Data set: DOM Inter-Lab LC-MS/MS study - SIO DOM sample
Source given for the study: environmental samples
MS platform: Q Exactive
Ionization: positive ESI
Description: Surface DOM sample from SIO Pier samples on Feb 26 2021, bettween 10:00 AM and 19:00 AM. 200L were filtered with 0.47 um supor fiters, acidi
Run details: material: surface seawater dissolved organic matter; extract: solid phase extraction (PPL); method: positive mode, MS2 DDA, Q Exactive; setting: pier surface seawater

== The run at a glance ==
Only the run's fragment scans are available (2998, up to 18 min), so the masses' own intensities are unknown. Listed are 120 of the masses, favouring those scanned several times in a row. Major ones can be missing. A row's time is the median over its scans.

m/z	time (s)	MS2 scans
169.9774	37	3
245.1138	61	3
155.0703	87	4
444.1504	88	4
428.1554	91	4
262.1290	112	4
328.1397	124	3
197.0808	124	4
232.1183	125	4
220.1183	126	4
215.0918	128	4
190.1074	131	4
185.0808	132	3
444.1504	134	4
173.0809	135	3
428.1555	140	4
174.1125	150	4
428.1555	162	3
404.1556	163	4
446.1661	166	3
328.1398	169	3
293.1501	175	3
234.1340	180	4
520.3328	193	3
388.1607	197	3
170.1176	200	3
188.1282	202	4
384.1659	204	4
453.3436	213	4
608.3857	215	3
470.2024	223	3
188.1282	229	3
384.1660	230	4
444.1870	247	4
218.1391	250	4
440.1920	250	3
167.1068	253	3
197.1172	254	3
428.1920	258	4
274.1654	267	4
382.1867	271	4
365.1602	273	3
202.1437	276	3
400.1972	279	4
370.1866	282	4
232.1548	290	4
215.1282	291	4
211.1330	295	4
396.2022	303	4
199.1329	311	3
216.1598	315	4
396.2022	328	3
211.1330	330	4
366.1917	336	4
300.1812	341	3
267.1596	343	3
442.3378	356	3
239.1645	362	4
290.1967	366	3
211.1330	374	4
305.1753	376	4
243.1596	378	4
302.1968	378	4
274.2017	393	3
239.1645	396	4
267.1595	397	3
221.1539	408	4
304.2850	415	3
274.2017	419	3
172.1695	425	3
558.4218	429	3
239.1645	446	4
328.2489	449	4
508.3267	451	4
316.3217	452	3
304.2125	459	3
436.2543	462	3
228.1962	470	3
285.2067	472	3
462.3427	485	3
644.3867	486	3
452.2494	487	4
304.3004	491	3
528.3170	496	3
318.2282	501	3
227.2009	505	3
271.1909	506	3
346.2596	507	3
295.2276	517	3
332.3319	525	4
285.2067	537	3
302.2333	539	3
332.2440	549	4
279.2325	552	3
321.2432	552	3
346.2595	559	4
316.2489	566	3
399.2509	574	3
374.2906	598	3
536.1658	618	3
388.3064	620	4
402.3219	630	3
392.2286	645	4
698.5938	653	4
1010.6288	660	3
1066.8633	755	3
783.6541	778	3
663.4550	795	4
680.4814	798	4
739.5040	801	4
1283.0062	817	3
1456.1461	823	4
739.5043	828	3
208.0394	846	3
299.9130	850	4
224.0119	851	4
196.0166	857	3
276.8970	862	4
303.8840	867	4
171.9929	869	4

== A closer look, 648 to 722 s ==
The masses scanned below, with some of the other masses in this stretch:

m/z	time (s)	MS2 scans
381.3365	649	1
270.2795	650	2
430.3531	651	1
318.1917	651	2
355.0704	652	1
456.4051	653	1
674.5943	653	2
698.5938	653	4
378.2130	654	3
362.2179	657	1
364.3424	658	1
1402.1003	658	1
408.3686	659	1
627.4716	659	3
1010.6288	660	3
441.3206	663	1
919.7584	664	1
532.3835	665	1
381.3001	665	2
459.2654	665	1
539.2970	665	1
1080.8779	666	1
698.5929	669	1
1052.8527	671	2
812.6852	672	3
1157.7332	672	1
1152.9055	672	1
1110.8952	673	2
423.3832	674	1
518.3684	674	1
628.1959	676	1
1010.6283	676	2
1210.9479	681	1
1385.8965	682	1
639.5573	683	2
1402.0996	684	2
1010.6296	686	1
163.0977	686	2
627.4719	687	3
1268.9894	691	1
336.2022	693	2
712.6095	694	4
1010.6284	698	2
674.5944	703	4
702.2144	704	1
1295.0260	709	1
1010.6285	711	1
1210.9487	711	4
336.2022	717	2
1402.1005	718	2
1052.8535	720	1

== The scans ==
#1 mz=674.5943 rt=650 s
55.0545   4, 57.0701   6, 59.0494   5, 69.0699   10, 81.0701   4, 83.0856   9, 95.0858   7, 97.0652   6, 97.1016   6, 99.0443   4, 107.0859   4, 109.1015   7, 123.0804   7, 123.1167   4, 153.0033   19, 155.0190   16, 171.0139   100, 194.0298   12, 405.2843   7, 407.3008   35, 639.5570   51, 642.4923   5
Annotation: Losses from the precursor: H2O + NH3 to 639.5570. Low-mass fragments fit 109.1015 C8H13+, 97.1016 C7H13+, 97.0652 C6H9O+, 95.0858 C7H11+, 83.0856 C6H11+, 69.0699 C5H9+, 59.0494 C3H7O+, 57.0701 C4H9+.

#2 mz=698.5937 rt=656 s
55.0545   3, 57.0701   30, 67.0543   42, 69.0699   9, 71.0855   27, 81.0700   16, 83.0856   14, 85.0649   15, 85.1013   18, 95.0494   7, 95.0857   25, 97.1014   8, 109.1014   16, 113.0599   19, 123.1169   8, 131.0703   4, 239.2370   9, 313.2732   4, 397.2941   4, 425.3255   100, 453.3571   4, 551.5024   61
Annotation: Likely formula C41H76O7 ([M+NH4]+, ion C41H80NO7+). Likely class: Glycerolipids.
Annotated peaks:
- 57.0701 = C4H9+
- 67.0543 = C5H7+
- 69.0699 = C5H9+
- 71.0855 = C5H11+
- 81.0700 = C6H9+
- 83.0856 = C6H11+
- 85.0649 = C5H9O+
- 85.1013 = C6H13+
- 95.0494 = C6H7O+
- 95.0857 = C7H11+
- 97.1014 = C7H13+
- 109.1014 = C8H13+
- 113.0599 = C6H9O2+
- 123.1169 = C9H15+
- 131.0703 = C6H11O3+
- 239.2370 = C16H31O+
- 425.3255 = C25H45O5+
- 453.3571 = C27H49O5+
- 551.5024 = C35H67O4+

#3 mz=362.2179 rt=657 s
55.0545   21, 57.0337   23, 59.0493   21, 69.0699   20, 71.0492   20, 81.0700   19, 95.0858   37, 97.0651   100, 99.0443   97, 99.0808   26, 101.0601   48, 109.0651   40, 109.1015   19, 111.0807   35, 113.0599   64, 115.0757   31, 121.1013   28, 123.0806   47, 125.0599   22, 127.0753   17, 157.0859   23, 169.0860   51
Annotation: Likely formula C17H28O7 ([M+NH4]+, ion C17H32NO7+).
Annotated peaks:
- 55.0545 = C4H7+
- 57.0337 = C3H5O+
- 59.0493 = C3H7O+
- 69.0699 = C5H9+
- 71.0492 = C4H7O+
- 81.0700 = C6H9+
- 95.0858 = C7H11+
- 97.0651 = C6H9O+
- 99.0443 = C5H7O2+
- 99.0808 = C6H11O+
- 101.0601 = C5H9O2+
- 109.0651 = C7H9O+
- 109.1015 = C8H13+
- 111.0807 = C7H11O+
- 113.0599 = C6H9O2+
- 115.0757 = C6H11O2+
- 125.0599 = C7H9O2+
- 127.0753 = C7H11O2+
- 157.0859 = C8H13O3+
- 169.0860 = C9H13O3+

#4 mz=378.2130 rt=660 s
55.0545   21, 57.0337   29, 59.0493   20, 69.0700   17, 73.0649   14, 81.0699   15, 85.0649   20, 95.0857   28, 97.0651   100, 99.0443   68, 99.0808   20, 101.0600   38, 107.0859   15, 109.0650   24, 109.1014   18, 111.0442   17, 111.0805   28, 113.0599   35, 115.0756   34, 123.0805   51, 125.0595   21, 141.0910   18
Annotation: The ion is C17H32NO8+.
Ranked candidates for C17H28O8 [M+NH4]+:
- C(OCC(COCC1CO1)(COCC1CO1)COCC1CO1)C1CO1 (0.25)
- other (0.75)
Annotated peaks:
- 55.0545 = C4H7+
- 57.0337 = C3H5O+
- 59.0493 = C3H7O+
- 69.0700 = C5H9+
- 73.0649 = C4H9O+
- 81.0699 = C6H9+
- 85.0649 = C5H9O+
- 95.0857 = C7H11+
- 97.0651 = C6H9O+
- 99.0443 = C5H7O2+
- 99.0808 = C6H11O+
- 101.0600 = C5H9O2+
- 107.0859 = C8H11+
- 109.0650 = C7H9O+
- 109.1014 = C8H13+
- 111.0442 = C6H7O2+
- 111.0805 = C7H11O+
- 113.0599 = C6H9O2+
- 115.0756 = C6H11O2+
- 125.0595 = C7H9O2+
- 141.0910 = C8H13O2+

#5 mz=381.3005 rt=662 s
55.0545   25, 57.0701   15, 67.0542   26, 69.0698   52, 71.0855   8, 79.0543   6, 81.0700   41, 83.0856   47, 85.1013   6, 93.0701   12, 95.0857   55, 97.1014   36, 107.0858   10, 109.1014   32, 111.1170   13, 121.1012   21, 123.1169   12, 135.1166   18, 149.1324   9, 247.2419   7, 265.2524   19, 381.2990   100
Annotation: The ion is C23H41O4+. Likely class: Glycerolipids.
Annotated peaks:
- 55.0545 = C4H7+
- 57.0701 = C4H9+
- 67.0542 = C5H7+
- 69.0698 = C5H9+
- 71.0855 = C5H11+
- 79.0543 = C6H7+
- 81.0700 = C6H9+
- 83.0856 = C6H11+
- 85.1013 = C6H13+
- 93.0701 = C7H9+
- 95.0857 = C7H11+
- 97.1014 = C7H13+
- 107.0858 = C8H11+
- 109.1014 = C8H13+
- 111.1170 = C8H15+
- 123.1169 = C9H15+
- 135.1166 = C10H15+
- 149.1324 = C11H17+
- 247.2419 = C18H31+
- 265.2524 = C18H33O+
- 381.2990 = C23H41O4+ (precursor)

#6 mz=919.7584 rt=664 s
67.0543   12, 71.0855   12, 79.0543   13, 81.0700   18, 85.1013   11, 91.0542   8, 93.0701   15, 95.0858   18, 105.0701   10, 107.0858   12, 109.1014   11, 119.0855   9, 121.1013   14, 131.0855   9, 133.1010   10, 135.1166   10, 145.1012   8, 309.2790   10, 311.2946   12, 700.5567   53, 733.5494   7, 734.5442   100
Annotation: Low-mass fragments fit 145.1012 C11H13+, 135.1166 C10H15+, 133.1010 C10H13+, 131.0855 C10H11+, 119.0855 C9H11+, 109.1014 C8H13+, 107.0858 C8H11+, 105.0701 C8H9+, 95.0858 C7H11+, 93.0701 C7H9+, 91.0542 C7H7+, 85.1013 C6H13+, 81.0700 C6H9+, 79.0543 C6H7+, 71.0855 C5H11+, 67.0543 C5H7+.

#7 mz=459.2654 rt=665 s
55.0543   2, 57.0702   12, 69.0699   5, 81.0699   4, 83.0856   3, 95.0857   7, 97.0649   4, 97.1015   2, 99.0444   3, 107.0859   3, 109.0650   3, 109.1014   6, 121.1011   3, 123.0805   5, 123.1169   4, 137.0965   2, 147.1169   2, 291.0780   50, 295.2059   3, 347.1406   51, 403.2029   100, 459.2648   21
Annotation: Formula candidates: C29H35N2O3+ 0.29; C27H40O4P+ 0.13. Losses from the precursor: C4H8 to 403.2029. Low-mass fragments fit 109.1014 C8H13+, 95.0857 C7H11+, 57.0702 C4H9+.

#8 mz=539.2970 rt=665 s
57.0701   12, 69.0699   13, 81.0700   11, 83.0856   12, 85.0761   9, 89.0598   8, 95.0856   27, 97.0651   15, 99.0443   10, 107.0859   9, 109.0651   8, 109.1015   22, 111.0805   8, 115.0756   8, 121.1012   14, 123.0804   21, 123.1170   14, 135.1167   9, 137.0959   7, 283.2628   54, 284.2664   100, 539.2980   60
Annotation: Low-mass fragments fit 135.1167 C10H15+, 123.1170 C9H15+, 115.0756 C6H11O2+, 109.1015 C8H13+, 109.0651 C7H9O+, 107.0859 C8H11+, 99.0443 C5H7O2+, 97.0651 C6H9O+, 95.0856 C7H11+, 89.0598 C4H9O2+, 85.0761 C4H9N2+, 83.0856 C6H11+, 81.0700 C6H9+, 69.0699 C5H9+, 57.0701 C4H9+.

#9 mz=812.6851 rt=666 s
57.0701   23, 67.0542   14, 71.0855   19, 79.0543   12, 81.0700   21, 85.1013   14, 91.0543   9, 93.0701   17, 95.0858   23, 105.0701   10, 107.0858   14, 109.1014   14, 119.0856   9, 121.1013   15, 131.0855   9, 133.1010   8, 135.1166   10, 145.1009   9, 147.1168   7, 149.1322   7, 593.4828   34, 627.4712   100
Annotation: Low-mass fragments fit 149.1322 C11H17+, 147.1168 C11H15+, 145.1009 C11H13+, 135.1166 C10H15+, 133.1010 C10H13+, 131.0855 C10H11+, 119.0856 C9H11+, 109.1014 C8H13+, 107.0858 C8H11+, 105.0701 C8H9+, 95.0858 C7H11+, 93.0701 C7H9+, 91.0543 C7H7+, 85.1013 C6H13+, 81.0700 C6H9+, 79.0543 C6H7+, 71.0855 C5H11+, 67.0542 C5H7+, 57.0701 C4H9+.

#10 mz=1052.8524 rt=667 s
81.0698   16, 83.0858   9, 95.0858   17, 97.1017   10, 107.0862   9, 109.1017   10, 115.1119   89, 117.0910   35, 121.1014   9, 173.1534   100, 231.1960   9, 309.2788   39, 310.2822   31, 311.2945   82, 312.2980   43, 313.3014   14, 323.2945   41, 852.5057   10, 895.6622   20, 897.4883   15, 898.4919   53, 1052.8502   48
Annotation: Low-mass fragments fit 115.1119 C7H15O+, 109.1017 C8H13+, 107.0862 C8H11+, 97.1017 C7H13+, 95.0858 C7H11+, 83.0858 C6H11+, 81.0698 C6H9+.

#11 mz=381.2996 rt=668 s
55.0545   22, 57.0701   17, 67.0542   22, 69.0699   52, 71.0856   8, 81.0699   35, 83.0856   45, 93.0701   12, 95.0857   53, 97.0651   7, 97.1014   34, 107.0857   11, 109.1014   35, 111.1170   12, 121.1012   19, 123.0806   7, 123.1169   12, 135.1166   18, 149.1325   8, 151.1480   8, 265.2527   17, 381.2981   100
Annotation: The ion is C23H41O4+. Likely class: Glycerolipids.
Annotated peaks:
- 55.0545 = C4H7+
- 57.0701 = C4H9+
- 67.0542 = C5H7+
- 69.0699 = C5H9+
- 71.0856 = C5H11+
- 81.0699 = C6H9+
- 83.0856 = C6H11+
- 93.0701 = C7H9+
- 95.0857 = C7H11+
- 97.0651 = C6H9O+
- 97.1014 = C7H13+
- 107.0857 = C8H11+
- 109.1014 = C8H13+
- 111.1170 = C8H15+
- 123.1169 = C9H15+
- 135.1166 = C10H15+
- 149.1325 = C11H17+
- 151.1480 = C11H19+
- 265.2527 = C18H33O+
- 381.2981 = C23H41O4+ (precursor)

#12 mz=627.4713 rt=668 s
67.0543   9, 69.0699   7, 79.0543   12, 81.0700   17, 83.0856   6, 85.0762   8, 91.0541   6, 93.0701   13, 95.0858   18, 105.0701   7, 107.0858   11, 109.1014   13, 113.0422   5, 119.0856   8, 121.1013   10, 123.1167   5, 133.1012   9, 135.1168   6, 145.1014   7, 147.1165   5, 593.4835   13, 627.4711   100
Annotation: Formula candidates: C42H63N2S+ 0.08. Losses from the precursor: H2S to 593.4835. Low-mass fragments fit 147.1165 C11H15+, 145.1014 C11H13+, 135.1168 C10H15+, 133.1012 C10H13+, 123.1167 C9H15+, 119.0856 C9H11+, 109.1014 C8H13+, 107.0858 C8H11+, 105.0701 C8H9+, 95.0858 C7H11+, 93.0701 C7H9+, 91.0541 C7H7+, 85.0762 C4H9N2+, 83.0856 C6H11+, 81.0700 C6H9+, 79.0543 C6H7+, 69.0699 C5H9+, 67.0543 C5H7+. Often a marker: 91.0541 (benzyl or tropylium); isomers are possible.

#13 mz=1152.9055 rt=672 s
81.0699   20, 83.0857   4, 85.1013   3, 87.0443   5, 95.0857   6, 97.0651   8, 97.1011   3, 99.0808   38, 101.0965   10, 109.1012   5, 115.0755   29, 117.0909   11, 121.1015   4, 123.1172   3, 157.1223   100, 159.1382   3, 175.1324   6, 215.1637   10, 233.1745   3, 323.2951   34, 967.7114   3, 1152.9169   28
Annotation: Low-mass fragments fit 115.0755 C6H11O2+, 109.1012 C8H13+, 101.0965 C6H13O+, 99.0808 C6H11O+, 97.0651 C6H9O+, 95.0857 C7H11+, 81.0699 C6H9+.

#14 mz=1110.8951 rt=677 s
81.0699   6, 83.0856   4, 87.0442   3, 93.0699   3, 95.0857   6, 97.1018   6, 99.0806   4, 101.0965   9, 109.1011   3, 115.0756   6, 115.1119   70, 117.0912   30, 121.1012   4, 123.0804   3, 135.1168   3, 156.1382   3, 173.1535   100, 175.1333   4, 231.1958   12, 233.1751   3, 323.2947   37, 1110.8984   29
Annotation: Low-mass fragments fit 117.0912 C6H13O2+, 115.1119 C7H15O+, 115.0756 C6H11O2+, 101.0965 C6H13O+, 97.1018 C7H13+, 95.0857 C7H11+, 81.0699 C6H9+.

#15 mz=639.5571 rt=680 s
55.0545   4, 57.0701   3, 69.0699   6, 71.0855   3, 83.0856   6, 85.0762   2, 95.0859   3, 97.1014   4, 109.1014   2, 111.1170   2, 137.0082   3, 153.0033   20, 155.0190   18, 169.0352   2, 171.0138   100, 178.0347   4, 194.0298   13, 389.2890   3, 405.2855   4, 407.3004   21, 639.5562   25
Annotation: Low-mass fragments fit 83.0856 C6H11+, 69.0699 C5H9+.

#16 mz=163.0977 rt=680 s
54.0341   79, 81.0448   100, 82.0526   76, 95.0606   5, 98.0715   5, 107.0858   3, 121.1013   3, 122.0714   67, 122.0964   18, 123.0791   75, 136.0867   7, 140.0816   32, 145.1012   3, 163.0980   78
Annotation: The ion is C8H11N4+.
Annotated peaks:
- 54.0341 = C3H4N+
- 81.0448 = C4H5N2+
- 95.0606 = C5H7N2+
- 98.0715 = C4H8N3+
- 122.0714 = C6H8N3+
- 136.0867 = C7H10N3+
- 163.0980 = C8H11N4+ (precursor)

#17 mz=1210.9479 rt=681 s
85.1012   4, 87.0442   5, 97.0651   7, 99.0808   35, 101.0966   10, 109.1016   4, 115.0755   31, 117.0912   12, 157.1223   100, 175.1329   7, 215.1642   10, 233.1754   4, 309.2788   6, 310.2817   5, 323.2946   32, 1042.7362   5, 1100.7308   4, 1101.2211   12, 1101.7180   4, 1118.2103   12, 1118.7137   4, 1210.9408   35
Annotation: Low-mass fragments fit 117.0912 C6H13O2+, 115.0755 C6H11O2+, 101.0966 C6H13O+, 99.0808 C6H11O+, 97.0651 C6H9O+.

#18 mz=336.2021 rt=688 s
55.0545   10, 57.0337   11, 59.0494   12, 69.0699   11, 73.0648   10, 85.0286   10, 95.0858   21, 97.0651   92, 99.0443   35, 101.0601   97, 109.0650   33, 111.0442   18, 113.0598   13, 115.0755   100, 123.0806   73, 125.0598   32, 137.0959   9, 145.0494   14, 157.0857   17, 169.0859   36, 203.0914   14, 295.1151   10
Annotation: Likely formula C15H26O7 ([M+NH4]+, ion C15H30NO7+).
Annotated peaks:
- 55.0545 = C4H7+
- 57.0337 = C3H5O+
- 59.0494 = C3H7O+
- 69.0699 = C5H9+
- 73.0648 = C4H9O+
- 85.0286 = C4H5O2+
- 95.0858 = C7H11+
- 97.0651 = C6H9O+
- 99.0443 = C5H7O2+
- 101.0601 = C5H9O2+
- 109.0650 = C7H9O+
- 111.0442 = C6H7O2+
- 113.0598 = C6H9O2+
- 115.0755 = C6H11O2+
- 125.0598 = C7H9O2+
- 137.0959 = C9H13O+
- 145.0494 = C6H9O4+
- 157.0857 = C8H13O3+
- 169.0859 = C9H13O3+
- 203.0914 = C9H15O5+

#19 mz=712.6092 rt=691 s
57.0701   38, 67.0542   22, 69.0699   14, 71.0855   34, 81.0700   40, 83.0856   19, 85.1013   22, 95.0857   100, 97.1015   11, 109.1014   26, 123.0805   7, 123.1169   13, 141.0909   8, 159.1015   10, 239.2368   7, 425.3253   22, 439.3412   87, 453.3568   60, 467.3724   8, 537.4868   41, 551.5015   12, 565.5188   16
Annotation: Ion formula probably C42H82NO7+.
Annotated peaks:
- 57.0701 = C4H9+
- 67.0542 = C5H7+
- 69.0699 = C5H9+
- 71.0855 = C5H11+
- 81.0700 = C6H9+
- 83.0856 = C6H11+
- 85.1013 = C6H13+
- 95.0857 = C7H11+
- 97.1015 = C7H13+
- 109.1014 = C8H13+
- 123.1169 = C9H15+
- 141.0909 = C8H13O2+
- 159.1015 = C8H15O3+
- 239.2368 = C16H31O+
- 425.3253 = C25H45O5+
- 439.3412 = C26H47O5+
- 453.3568 = C27H49O5+
- 467.3724 = C28H51O5+
- 537.4868 = C34H65O4+
- 551.5015 = C35H67O4+
- 565.5188 = C36H69O4+

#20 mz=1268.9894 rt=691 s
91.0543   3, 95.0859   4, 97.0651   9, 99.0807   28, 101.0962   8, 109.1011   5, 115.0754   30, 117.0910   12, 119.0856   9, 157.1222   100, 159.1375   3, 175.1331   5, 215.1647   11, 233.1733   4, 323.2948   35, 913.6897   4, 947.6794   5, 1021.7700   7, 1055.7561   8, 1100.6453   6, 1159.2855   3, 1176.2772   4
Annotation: Low-mass fragments fit 119.0856 C9H11+, 101.0962 C6H13O+, 99.0807 C6H11O+, 97.0651 C6H9O+.

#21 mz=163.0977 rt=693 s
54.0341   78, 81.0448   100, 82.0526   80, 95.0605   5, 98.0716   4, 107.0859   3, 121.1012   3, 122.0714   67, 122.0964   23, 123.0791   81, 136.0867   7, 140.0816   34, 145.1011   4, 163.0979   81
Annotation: The ion is C8H11N4+.
Annotated peaks:
- 54.0341 = C3H4N+
- 81.0448 = C4H5N2+
- 95.0605 = C5H7N2+
- 122.0714 = C6H8N3+
- 136.0867 = C7H10N3+
- 163.0979 = C8H11N4+ (precursor)

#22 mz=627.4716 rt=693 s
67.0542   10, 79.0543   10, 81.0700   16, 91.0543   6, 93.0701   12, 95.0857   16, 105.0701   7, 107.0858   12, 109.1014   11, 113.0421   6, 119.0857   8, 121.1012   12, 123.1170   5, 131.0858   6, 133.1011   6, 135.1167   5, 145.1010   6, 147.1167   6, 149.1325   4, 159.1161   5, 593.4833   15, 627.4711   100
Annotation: Formula candidates: C42H63N2S+ 0.09. Losses from the precursor: H2S to 593.4833. Low-mass fragments fit 159.1161 C12H15+, 149.1325 C11H17+, 147.1167 C11H15+, 145.1010 C11H13+, 135.1167 C10H15+, 133.1011 C10H13+, 131.0858 C10H11+, 123.1170 C9H15+, 119.0857 C9H11+, 109.1014 C8H13+, 107.0858 C8H11+, 105.0701 C8H9+, 95.0857 C7H11+, 93.0701 C7H9+, 91.0543 C7H7+, 81.0700 C6H9+, 79.0543 C6H7+, 67.0542 C5H7+. Often a marker: 91.0543 (benzyl or tropylium); isomers are possible.

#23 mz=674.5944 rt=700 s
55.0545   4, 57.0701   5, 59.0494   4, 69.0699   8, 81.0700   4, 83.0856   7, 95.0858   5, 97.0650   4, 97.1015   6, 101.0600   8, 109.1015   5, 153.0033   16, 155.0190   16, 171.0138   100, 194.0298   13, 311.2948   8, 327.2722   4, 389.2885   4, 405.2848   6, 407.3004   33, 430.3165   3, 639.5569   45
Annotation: Losses from the precursor: H2O + NH3 to 639.5569. Low-mass fragments fit 101.0600 C5H9O2+, 97.1015 C7H13+, 83.0856 C6H11+, 69.0699 C5H9+.

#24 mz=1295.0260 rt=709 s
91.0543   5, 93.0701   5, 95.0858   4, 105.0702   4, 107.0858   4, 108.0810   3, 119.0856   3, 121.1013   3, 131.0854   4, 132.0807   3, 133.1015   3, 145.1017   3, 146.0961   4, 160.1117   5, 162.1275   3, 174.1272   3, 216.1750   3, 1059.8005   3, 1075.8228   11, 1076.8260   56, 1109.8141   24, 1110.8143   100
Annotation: Low-mass fragments fit 160.1117 C11H14N+, 93.0701 C7H9+.

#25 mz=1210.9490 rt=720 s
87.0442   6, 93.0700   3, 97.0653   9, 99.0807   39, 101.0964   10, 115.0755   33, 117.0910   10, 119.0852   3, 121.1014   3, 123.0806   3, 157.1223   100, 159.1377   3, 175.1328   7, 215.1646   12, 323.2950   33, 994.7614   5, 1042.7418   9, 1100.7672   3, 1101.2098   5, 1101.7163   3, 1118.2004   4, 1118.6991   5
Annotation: Low-mass fragments fit 115.0755 C6H11O2+, 101.0964 C6H13O+, 99.0807 C6H11O+, 97.0653 C6H9O+, 87.0442 C4H7O2+.

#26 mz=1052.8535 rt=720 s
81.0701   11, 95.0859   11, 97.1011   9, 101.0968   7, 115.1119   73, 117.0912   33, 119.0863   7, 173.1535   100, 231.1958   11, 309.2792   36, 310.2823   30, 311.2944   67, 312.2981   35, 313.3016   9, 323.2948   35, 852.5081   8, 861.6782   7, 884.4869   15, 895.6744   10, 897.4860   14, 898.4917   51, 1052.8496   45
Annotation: Low-mass fragments fit 119.0863 C9H11+, 117.0912 C6H13O2+, 115.1119 C7H15O+, 101.0968 C6H13O+, 97.1011 C7H13+, 95.0859 C7H11+, 81.0701 C6H9+.

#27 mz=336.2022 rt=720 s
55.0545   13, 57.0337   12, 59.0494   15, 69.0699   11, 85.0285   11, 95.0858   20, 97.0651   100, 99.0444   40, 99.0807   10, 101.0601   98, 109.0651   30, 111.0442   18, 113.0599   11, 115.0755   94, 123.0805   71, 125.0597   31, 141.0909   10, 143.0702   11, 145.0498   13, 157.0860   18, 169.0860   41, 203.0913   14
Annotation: Likely formula C15H26O7 ([M+NH4]+, ion C15H30NO7+).
Annotated peaks:
- 55.0545 = C4H7+
- 57.0337 = C3H5O+
- 59.0494 = C3H7O+
- 69.0699 = C5H9+
- 85.0285 = C4H5O2+
- 95.0858 = C7H11+
- 97.0651 = C6H9O+
- 99.0444 = C5H7O2+
- 99.0807 = C6H11O+
- 101.0601 = C5H9O2+
- 109.0651 = C7H9O+
- 111.0442 = C6H7O2+
- 113.0599 = C6H9O2+
- 115.0755 = C6H11O2+
- 125.0597 = C7H9O2+
- 141.0909 = C8H13O2+
- 143.0702 = C7H11O3+
- 145.0498 = C6H9O4+
- 157.0860 = C8H13O3+
- 169.0860 = C9H13O3+
- 203.0913 = C9H15O5+

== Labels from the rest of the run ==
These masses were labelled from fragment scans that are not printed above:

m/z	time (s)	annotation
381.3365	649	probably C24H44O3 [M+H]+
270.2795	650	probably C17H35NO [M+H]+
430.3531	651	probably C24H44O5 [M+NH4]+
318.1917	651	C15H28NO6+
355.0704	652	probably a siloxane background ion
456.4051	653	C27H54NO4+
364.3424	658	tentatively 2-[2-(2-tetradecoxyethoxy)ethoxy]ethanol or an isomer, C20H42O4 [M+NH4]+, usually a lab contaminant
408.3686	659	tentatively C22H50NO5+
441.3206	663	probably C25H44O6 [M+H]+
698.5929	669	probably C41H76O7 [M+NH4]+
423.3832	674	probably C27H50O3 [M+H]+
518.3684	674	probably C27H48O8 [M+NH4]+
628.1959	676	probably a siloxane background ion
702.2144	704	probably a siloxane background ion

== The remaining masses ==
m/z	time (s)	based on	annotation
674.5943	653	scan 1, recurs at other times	unlabelled (perhaps background, or a peak's tail)
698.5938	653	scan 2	probably C41H76O7 [M+NH4]+
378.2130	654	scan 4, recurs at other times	C17H32NO8+ (perhaps background, or a peak's tail)
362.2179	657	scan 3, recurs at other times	probably C17H28O7 [M+NH4]+ (perhaps background, or a peak's tail)
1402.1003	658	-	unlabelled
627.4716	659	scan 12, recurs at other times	unlabelled (perhaps background, or a peak's tail)
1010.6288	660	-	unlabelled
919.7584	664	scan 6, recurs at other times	unlabelled (perhaps background, or a peak's tail)
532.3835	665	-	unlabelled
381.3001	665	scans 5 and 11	C23H41O4+
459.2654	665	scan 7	unlabelled
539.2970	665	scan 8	unlabelled
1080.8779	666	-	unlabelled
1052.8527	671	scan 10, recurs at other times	unlabelled (perhaps background, or a peak's tail)
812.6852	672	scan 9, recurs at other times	unlabelled (perhaps background, or a peak's tail)
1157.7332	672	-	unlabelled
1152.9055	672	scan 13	unlabelled
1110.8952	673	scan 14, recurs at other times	unlabelled (perhaps background, or a peak's tail)
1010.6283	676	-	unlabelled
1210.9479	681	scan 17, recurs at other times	unlabelled (perhaps background, or a peak's tail)
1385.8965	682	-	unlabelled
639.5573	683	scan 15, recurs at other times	unlabelled (perhaps background, or a peak's tail)
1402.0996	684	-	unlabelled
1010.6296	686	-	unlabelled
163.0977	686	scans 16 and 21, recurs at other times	C8H11N4+ (perhaps background, or a peak's tail)
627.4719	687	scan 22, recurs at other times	unlabelled (perhaps background, or a peak's tail)
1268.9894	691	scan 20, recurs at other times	unlabelled (perhaps background, or a peak's tail)
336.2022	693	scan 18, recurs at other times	probably C15H26O7 [M+NH4]+ (perhaps background, or a peak's tail)
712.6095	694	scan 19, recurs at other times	tentatively C42H82NO7+ (perhaps background, or a peak's tail)
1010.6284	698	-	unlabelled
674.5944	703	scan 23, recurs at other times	unlabelled (perhaps background, or a peak's tail)
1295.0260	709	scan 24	unlabelled
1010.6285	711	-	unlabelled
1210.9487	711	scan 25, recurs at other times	unlabelled (perhaps background, or a peak's tail)
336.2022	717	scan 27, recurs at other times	probably C15H26O7 [M+NH4]+ (perhaps background, or a peak's tail)
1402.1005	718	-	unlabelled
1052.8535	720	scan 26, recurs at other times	unlabelled (perhaps background, or a peak's tail)